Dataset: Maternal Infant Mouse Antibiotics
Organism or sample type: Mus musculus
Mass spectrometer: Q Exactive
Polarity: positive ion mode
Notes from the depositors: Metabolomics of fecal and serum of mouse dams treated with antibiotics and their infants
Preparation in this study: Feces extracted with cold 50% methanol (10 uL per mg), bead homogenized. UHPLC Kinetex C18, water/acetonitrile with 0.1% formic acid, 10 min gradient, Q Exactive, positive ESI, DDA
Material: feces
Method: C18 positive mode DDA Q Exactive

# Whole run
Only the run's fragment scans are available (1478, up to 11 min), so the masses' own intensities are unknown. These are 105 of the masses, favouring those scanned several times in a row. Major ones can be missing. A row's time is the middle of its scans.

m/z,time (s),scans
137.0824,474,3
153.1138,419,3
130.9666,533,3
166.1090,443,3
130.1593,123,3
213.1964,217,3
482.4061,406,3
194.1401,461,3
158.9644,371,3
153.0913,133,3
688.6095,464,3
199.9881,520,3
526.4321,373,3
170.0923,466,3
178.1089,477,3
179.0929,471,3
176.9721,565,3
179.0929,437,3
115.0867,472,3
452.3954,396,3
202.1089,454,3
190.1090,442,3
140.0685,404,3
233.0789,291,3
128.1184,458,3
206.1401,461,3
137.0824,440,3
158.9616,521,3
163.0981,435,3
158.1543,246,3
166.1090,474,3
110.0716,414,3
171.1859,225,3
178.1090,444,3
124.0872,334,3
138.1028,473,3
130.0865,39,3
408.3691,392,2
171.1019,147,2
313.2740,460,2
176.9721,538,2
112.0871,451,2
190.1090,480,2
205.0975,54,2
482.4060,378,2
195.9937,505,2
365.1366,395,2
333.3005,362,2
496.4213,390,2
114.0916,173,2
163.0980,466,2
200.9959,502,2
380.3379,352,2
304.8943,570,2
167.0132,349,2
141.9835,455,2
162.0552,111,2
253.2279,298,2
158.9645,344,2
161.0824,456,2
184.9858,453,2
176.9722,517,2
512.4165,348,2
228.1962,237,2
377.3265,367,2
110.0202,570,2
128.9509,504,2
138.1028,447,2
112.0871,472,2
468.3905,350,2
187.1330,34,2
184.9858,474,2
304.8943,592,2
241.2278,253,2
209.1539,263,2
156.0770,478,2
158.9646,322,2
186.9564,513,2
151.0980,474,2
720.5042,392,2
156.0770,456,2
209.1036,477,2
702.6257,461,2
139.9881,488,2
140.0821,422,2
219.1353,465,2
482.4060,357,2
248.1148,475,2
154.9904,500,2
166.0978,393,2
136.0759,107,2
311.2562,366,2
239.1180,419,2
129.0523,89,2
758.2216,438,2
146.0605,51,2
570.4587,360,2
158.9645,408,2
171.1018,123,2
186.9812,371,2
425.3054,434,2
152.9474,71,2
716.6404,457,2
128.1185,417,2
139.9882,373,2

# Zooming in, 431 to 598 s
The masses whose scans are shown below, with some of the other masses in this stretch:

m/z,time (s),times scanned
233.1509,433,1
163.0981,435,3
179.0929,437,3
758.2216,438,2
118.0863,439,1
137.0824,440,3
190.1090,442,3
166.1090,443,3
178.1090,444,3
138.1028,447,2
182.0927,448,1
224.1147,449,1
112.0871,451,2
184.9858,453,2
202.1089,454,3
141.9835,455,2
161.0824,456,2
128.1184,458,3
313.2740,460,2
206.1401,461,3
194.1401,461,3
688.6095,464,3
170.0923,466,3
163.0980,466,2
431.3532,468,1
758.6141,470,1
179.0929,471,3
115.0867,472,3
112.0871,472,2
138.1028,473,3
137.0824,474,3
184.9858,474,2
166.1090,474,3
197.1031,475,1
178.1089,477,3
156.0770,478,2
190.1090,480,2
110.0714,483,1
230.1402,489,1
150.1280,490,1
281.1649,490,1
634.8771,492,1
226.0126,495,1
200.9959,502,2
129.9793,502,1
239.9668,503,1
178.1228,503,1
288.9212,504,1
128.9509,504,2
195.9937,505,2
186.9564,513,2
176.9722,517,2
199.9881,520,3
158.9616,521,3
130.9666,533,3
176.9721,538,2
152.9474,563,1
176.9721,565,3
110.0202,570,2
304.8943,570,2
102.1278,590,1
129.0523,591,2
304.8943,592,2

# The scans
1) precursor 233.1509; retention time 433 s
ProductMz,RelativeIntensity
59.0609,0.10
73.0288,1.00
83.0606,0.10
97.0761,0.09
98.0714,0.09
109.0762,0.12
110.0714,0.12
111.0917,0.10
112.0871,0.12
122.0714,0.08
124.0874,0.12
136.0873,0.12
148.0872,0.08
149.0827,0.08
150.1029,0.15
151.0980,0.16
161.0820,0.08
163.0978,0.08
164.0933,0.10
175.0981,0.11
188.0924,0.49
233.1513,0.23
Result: Best ion formula, uncertain: C11H17N6+. This ion alone may not settle the call. Estimated probability 0.60.
Annotated peaks: 233.1513 = C11H17N6+ (precursor); 188.0924 = C9H10N5+ loss of C2H7N; 175.0981 = C9H11N4+ loss of C2H6N2; 164.0933 = C7H10N5+ loss of C4H7N; 163.0978 = C8H11N4+ loss of C3H6N2; 161.0820 = C8H9N4+ loss of C3H8N2; 151.0980 = C7H11N4+ loss of C4H6N2; 150.1029 = C8H12N3+ loss of C3H5N3; 149.0827 = C7H9N4+ loss of C4H8N2; 148.0872 = C8H10N3+ loss of C3H7N3; 136.0873 = C7H10N3+ loss of C4H7N3; 124.0874 = C6H10N3+ loss of C5H7N3; 122.0714 = C6H8N3+ loss of C5H9N3; 112.0871 = C5H10N3+ loss of C6H7N3; 111.0917 = C6H11N2+ loss of C5H6N4; 110.0714 = C5H8N3+ loss of C6H9N3; 109.0762 = C6H9N2+ loss of C5H8N4; 98.0714 = C4H8N3+ loss of C7H9N3; 97.0761 = C5H9N2+ loss of C6H8N4; 83.0606 = C4H7N2+ loss of C7H10N4; 59.0609 = C2H7N2+ loss of C9H10N4

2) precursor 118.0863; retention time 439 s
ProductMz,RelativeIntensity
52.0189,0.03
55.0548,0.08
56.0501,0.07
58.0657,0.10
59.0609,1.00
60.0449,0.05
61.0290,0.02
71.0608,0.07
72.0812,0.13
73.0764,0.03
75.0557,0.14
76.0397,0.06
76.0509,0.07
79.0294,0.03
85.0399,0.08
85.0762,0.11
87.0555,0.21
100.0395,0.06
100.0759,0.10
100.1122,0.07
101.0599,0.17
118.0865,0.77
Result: The ion is C5H12NO2+. Much of the strong signal is not assigned to this ion.

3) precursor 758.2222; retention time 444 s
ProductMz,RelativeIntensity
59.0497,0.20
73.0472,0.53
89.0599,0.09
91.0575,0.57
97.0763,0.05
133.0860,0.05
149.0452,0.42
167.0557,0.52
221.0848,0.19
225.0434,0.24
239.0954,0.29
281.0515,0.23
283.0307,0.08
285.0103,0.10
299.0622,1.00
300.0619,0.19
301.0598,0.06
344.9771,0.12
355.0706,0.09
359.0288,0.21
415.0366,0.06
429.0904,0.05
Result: Fragments with one fitting formula: 149.0452 C5H9O5+, 133.0860 C6H13O3+, 97.0763 C5H9N2+, 89.0599 C4H9O2+, 59.0497 C3H7O+. No confident formula. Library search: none.

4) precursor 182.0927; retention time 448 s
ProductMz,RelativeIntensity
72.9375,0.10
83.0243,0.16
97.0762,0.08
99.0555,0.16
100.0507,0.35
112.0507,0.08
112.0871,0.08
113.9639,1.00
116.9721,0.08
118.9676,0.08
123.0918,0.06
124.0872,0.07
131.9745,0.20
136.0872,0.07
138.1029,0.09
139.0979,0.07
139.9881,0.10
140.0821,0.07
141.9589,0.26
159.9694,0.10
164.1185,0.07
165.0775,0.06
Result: Best ion formula, uncertain: C8H12N3O2+. Much of the strong signal is not assigned to this ion.

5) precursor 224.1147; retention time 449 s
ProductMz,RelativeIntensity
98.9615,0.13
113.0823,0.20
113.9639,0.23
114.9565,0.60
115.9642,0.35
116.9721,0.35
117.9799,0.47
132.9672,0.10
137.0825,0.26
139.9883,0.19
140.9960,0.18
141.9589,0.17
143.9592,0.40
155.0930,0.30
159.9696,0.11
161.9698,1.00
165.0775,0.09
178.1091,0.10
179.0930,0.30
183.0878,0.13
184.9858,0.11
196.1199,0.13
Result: Neutral losses: CO to 196.1199, CH3NO to 179.0930, CH2O2 to 178.1091. Fragments with one fitting formula: 155.0930 C6H11N4O+, 137.0825 C6H9N4+, 113.0823 C4H9N4+. No confident formula. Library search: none.

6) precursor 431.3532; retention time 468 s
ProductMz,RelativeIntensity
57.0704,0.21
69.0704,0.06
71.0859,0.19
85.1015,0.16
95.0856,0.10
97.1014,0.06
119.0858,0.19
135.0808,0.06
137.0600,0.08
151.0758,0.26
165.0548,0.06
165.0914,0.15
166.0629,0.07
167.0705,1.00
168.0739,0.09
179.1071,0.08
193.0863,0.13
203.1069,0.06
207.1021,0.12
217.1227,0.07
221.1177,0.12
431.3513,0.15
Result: C28H47O3+; most likely C28H46O3 as [M+H]+. No structure assigned. Estimated probability 0.74.
Annotated peaks: 431.3513 = C28H47O3+ (precursor); 221.1177 = C13H17O3+; 217.1227 = C14H17O2+; 207.1021 = C12H15O3+; 203.1069 = C13H15O2+; 193.0863 = C11H13O3+; 179.1071 = C11H15O2+; 167.0705 = C9H11O3+; 165.0914 = C10H13O2+; 165.0548 = C9H9O3+; 151.0758 = C9H11O2+; 137.0600 = C8H9O2+; 135.0808 = C9H11O+; 119.0858 = C9H11+; 97.1014 = C7H13+; 95.0856 = C7H11+; 85.1015 = C6H13+; 71.0859 = C5H11+; 69.0704 = C5H9+; 57.0704 = C4H9+
Structure candidates for C28H46O3 [M+H]+, most likely first: CC(=CCC1=C(O)C(C)=C(C)C(=O)C1=O)CCCC(C)CCCC(C)CCCC(C)C: 0.25; CC1=C(C)C2=C(CCC(C)(CCCC(C)CCCC(C)CCCC(C)C)O2)C(=O)C1=O: 0.19; 2-hexadecyl-2,7,8-trimethyl-3,4-dihydrochromene-5,6-dione, CCCCCCCCCCCCCCCCC1(C)CCC2=C(O1)C(C)=C(C)C(=O)C2=O: 0.03; something else: 0.53

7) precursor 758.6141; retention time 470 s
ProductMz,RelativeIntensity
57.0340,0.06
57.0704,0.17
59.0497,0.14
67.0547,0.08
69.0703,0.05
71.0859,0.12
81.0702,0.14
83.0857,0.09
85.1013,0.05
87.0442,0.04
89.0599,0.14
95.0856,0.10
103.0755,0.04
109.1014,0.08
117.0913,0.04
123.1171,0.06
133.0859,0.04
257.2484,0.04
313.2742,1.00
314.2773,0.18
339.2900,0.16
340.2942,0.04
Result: Formula candidates: C43H84NO9+, score 0.65. Top candidate: [M+H]+ of C43H83NO9. Assuming C43H84NO9+: peaks explained: 339.2900 C21H39O3+, 313.2742 C19H37O3+, 123.1171 C9H15+, 117.0913 C6H13O2+, 109.1014 C8H13+, 95.0856 C7H11+, 87.0442 C4H7O2+, 85.1013 C6H13+, 83.0857 C6H11+, 81.0702 C6H9+, 71.0859 C5H11+, 69.0703 C5H9+, 67.0547 C5H7+, 59.0497 C3H7O+, 57.0704 C4H9+, 57.0340 C3H5O+. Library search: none.

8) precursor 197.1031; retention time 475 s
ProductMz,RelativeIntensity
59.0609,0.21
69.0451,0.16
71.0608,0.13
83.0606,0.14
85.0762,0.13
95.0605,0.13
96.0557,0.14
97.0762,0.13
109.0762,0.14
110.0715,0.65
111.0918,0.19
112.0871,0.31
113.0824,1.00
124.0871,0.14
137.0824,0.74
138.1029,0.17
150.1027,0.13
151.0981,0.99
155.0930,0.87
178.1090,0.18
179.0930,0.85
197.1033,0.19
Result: C8H13N4O2+; most likely C8H12N4O2 as [M+H]+. No structure assigned. Estimated probability 0.87.
Annotated peaks: 197.1033 = C8H13N4O2+ (precursor); 179.0930 = C8H11N4O+ loss of H2O; 155.0930 = C6H11N4O+ loss of C2H2O; 151.0981 = C7H11N4+ loss of CH2O2; 138.1029 = C7H12N3+ loss of CHNO2; 137.0824 = C6H9N4+ loss of C2H4O2; 124.0871 = C6H10N3+ loss of C2H3NO2; 113.0824 = C4H9N4+ loss of C4H4O2; 112.0871 = C5H10N3+ loss of C3H3NO2; 111.0918 = C6H11N2+ loss of C2H2N2O2; 110.0715 = C5H8N3+ loss of C3H5NO2; 109.0762 = C6H9N2+ loss of C2H4N2O2; 97.0762 = C5H9N2+ loss of C3H4N2O2; 96.0557 = C4H6N3+ loss of C4H7NO2; 95.0605 = C5H7N2+ loss of C3H6N2O2; 85.0762 = C4H9N2+ loss of C4H4N2O2; 83.0606 = C4H7N2+ loss of C4H6N2O2; 71.0608 = C3H7N2+ loss of C5H6N2O2; 69.0451 = C3H5N2+ loss of C5H8N2O2; 59.0609 = C2H7N2+ loss of C6H6N2O2

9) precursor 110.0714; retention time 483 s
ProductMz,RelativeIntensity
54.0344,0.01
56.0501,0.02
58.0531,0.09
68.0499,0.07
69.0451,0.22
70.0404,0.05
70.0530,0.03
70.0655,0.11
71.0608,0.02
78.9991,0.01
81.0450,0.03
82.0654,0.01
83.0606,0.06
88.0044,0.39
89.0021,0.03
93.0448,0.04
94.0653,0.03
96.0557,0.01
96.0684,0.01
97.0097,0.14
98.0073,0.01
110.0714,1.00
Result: The ion is C5H8N3+. Estimated probability 1.00.
Annotated peaks: 110.0714 = C5H8N3+ (precursor); 93.0448 = C5H5N2+ loss of NH3; 83.0606 = C4H7N2+ loss of HCN; 81.0450 = C4H5N2+ loss of CH3N; 71.0608 = C3H7N2+ loss of C2HN; 70.0655 = C4H8N+ loss of CN2; 69.0451 = C3H5N2+ loss of C2H3N; 68.0499 = C4H6N+ loss of CH2N2; 56.0501 = C3H6N+ loss of C2H2N2

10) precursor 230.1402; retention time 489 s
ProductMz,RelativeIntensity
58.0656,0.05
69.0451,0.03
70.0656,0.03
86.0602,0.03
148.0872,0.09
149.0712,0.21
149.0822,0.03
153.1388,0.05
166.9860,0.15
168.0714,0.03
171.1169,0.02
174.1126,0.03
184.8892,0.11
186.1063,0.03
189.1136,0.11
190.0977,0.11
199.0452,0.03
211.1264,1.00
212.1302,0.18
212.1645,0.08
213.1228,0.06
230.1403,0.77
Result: Best ion formula, uncertain: C12H16N5+. This ion alone may not settle the call. Much of the strong signal is not assigned to this ion.

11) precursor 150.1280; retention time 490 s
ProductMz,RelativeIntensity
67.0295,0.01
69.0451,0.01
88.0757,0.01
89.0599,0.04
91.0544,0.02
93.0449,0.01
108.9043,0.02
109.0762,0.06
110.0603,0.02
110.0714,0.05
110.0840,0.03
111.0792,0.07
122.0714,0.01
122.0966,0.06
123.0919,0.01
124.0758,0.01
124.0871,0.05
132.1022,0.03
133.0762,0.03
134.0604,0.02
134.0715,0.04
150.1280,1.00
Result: Best ion formula, uncertain: C10H16N+.

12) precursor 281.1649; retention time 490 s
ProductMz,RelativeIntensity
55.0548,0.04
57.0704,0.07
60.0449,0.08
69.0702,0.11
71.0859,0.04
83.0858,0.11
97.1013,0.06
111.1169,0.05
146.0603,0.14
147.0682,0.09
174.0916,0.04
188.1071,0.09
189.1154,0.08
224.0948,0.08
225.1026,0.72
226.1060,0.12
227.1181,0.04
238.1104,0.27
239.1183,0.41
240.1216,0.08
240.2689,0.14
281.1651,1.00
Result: Likely metal adduct ion. Estimated probability 0.52.

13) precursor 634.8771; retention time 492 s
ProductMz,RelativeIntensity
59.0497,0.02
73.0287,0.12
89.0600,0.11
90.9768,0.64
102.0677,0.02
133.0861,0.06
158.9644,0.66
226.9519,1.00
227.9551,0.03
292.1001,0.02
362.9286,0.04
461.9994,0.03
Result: Likely salt cluster ion. Estimated probability 0.80.

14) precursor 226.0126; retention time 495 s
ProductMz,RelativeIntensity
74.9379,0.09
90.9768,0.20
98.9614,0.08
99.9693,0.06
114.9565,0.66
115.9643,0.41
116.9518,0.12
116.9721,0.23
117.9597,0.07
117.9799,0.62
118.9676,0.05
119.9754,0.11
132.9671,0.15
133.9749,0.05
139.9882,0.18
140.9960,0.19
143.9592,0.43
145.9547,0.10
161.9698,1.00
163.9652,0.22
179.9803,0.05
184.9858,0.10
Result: Likely inorganic or metal-containing ion. Estimated probability 0.80.

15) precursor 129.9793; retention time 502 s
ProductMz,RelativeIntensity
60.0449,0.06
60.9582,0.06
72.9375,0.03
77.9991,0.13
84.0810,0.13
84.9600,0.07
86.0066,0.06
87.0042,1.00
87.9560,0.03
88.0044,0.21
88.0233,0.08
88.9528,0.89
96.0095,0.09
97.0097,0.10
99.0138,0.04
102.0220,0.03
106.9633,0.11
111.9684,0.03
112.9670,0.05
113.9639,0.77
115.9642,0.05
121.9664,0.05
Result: No confident formula. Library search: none.

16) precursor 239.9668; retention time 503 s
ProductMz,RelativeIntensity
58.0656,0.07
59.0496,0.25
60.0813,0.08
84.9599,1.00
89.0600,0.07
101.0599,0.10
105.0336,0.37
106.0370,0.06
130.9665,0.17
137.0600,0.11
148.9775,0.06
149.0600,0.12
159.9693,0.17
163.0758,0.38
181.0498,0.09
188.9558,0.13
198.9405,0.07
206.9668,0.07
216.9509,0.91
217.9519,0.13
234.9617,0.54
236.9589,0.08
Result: Likely inorganic or metal-containing ion. Estimated probability 0.80.

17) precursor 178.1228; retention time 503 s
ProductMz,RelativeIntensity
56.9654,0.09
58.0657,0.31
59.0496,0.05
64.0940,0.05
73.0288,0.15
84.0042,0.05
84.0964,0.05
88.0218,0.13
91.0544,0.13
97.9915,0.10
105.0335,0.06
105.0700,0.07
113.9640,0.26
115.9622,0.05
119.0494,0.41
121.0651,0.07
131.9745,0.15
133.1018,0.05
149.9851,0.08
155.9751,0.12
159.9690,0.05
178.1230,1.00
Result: The ion is C11H16NO+.

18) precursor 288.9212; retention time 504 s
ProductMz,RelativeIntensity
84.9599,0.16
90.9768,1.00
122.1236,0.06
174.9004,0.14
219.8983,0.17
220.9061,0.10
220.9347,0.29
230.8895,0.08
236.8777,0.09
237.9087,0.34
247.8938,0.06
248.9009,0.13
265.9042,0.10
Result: Likely inorganic or metal-containing ion. Estimated probability 0.80.

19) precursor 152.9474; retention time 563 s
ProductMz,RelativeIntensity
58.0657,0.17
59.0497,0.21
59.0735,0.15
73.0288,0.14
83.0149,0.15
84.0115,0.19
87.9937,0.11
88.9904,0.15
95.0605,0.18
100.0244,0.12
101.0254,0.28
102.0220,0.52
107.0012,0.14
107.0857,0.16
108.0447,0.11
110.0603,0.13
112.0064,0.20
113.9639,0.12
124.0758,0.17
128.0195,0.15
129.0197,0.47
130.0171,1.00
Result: No confident formula. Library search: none.

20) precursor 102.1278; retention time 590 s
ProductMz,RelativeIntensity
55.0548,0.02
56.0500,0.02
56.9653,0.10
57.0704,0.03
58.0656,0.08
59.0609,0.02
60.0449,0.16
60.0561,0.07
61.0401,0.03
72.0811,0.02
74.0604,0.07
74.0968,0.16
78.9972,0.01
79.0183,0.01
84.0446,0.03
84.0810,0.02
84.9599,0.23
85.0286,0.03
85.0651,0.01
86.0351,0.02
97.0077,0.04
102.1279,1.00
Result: C6H16N+; most likely C6H15N as [M+H]+. No structure assigned.

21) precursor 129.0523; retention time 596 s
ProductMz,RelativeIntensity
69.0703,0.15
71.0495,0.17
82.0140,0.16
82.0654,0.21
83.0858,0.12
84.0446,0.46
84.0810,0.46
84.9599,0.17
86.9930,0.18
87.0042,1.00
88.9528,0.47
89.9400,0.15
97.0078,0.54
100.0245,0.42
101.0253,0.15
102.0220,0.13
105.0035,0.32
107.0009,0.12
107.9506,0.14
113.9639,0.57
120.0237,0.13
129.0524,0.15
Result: Neutral losses: C3H6 to 87.0042. Fragments with one fitting formula: 84.0446 C4H6NO+. Possible markers: 84.0446 (glutamate or glutamine fragment). No confident formula. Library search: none.

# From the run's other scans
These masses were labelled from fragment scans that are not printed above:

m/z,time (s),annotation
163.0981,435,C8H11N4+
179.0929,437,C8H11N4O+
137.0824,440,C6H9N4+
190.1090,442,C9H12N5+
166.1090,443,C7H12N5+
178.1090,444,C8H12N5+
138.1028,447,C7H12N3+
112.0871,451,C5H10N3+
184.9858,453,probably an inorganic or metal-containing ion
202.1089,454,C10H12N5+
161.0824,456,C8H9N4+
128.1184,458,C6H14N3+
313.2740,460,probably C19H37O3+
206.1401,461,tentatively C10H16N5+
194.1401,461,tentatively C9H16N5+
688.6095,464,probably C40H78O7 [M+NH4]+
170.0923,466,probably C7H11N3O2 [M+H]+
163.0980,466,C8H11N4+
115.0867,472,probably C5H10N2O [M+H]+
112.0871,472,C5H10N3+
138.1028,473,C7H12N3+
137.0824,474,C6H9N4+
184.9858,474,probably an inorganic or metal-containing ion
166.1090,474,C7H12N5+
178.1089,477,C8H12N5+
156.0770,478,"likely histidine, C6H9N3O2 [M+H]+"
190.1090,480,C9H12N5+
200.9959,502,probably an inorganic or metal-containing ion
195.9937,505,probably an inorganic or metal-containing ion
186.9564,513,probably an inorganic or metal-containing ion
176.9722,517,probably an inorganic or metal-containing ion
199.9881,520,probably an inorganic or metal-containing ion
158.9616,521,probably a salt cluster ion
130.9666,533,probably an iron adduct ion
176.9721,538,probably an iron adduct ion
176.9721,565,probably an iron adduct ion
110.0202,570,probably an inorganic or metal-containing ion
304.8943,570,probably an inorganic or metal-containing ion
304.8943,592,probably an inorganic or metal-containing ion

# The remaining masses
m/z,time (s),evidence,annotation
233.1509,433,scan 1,tentatively C11H17N6+
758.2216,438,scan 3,unassigned
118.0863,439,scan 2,probably C5H12NO2+ (the spectrum may be mixed)
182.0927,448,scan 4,tentatively C8H12N3O2+ (the spectrum may be mixed)
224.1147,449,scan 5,unassigned
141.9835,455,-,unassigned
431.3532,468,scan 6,probably C28H46O3 [M+H]+
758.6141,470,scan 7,unassigned
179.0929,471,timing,probably [M+H-H2O]+ of the molecule that gives 197.1031 (C8H12N4O2)
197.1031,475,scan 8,probably C8H12N4O2 [M+H]+
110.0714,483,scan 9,C5H8N3+
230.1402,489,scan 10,tentatively C12H16N5+ (the spectrum may be mixed)
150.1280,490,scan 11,tentatively C10H16N+
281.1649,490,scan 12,probably a metal adduct ion
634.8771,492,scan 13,probably a salt cluster ion
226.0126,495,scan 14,probably an inorganic or metal-containing ion
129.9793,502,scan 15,unassigned
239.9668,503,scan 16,probably an inorganic or metal-containing ion
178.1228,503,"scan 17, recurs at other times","probably C11H16NO+ (perhaps background, or a peak's tail)"
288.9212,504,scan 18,probably an inorganic or metal-containing ion
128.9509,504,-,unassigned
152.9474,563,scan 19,unassigned
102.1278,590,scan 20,probably C6H15N [M+H]+
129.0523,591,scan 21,unassigned

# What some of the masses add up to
- At 475 s, 2 masses probably come from one molecule, C8H12N4O2: 197.1031 [M+H]+ and 179.0929 [M+H-H2O]+.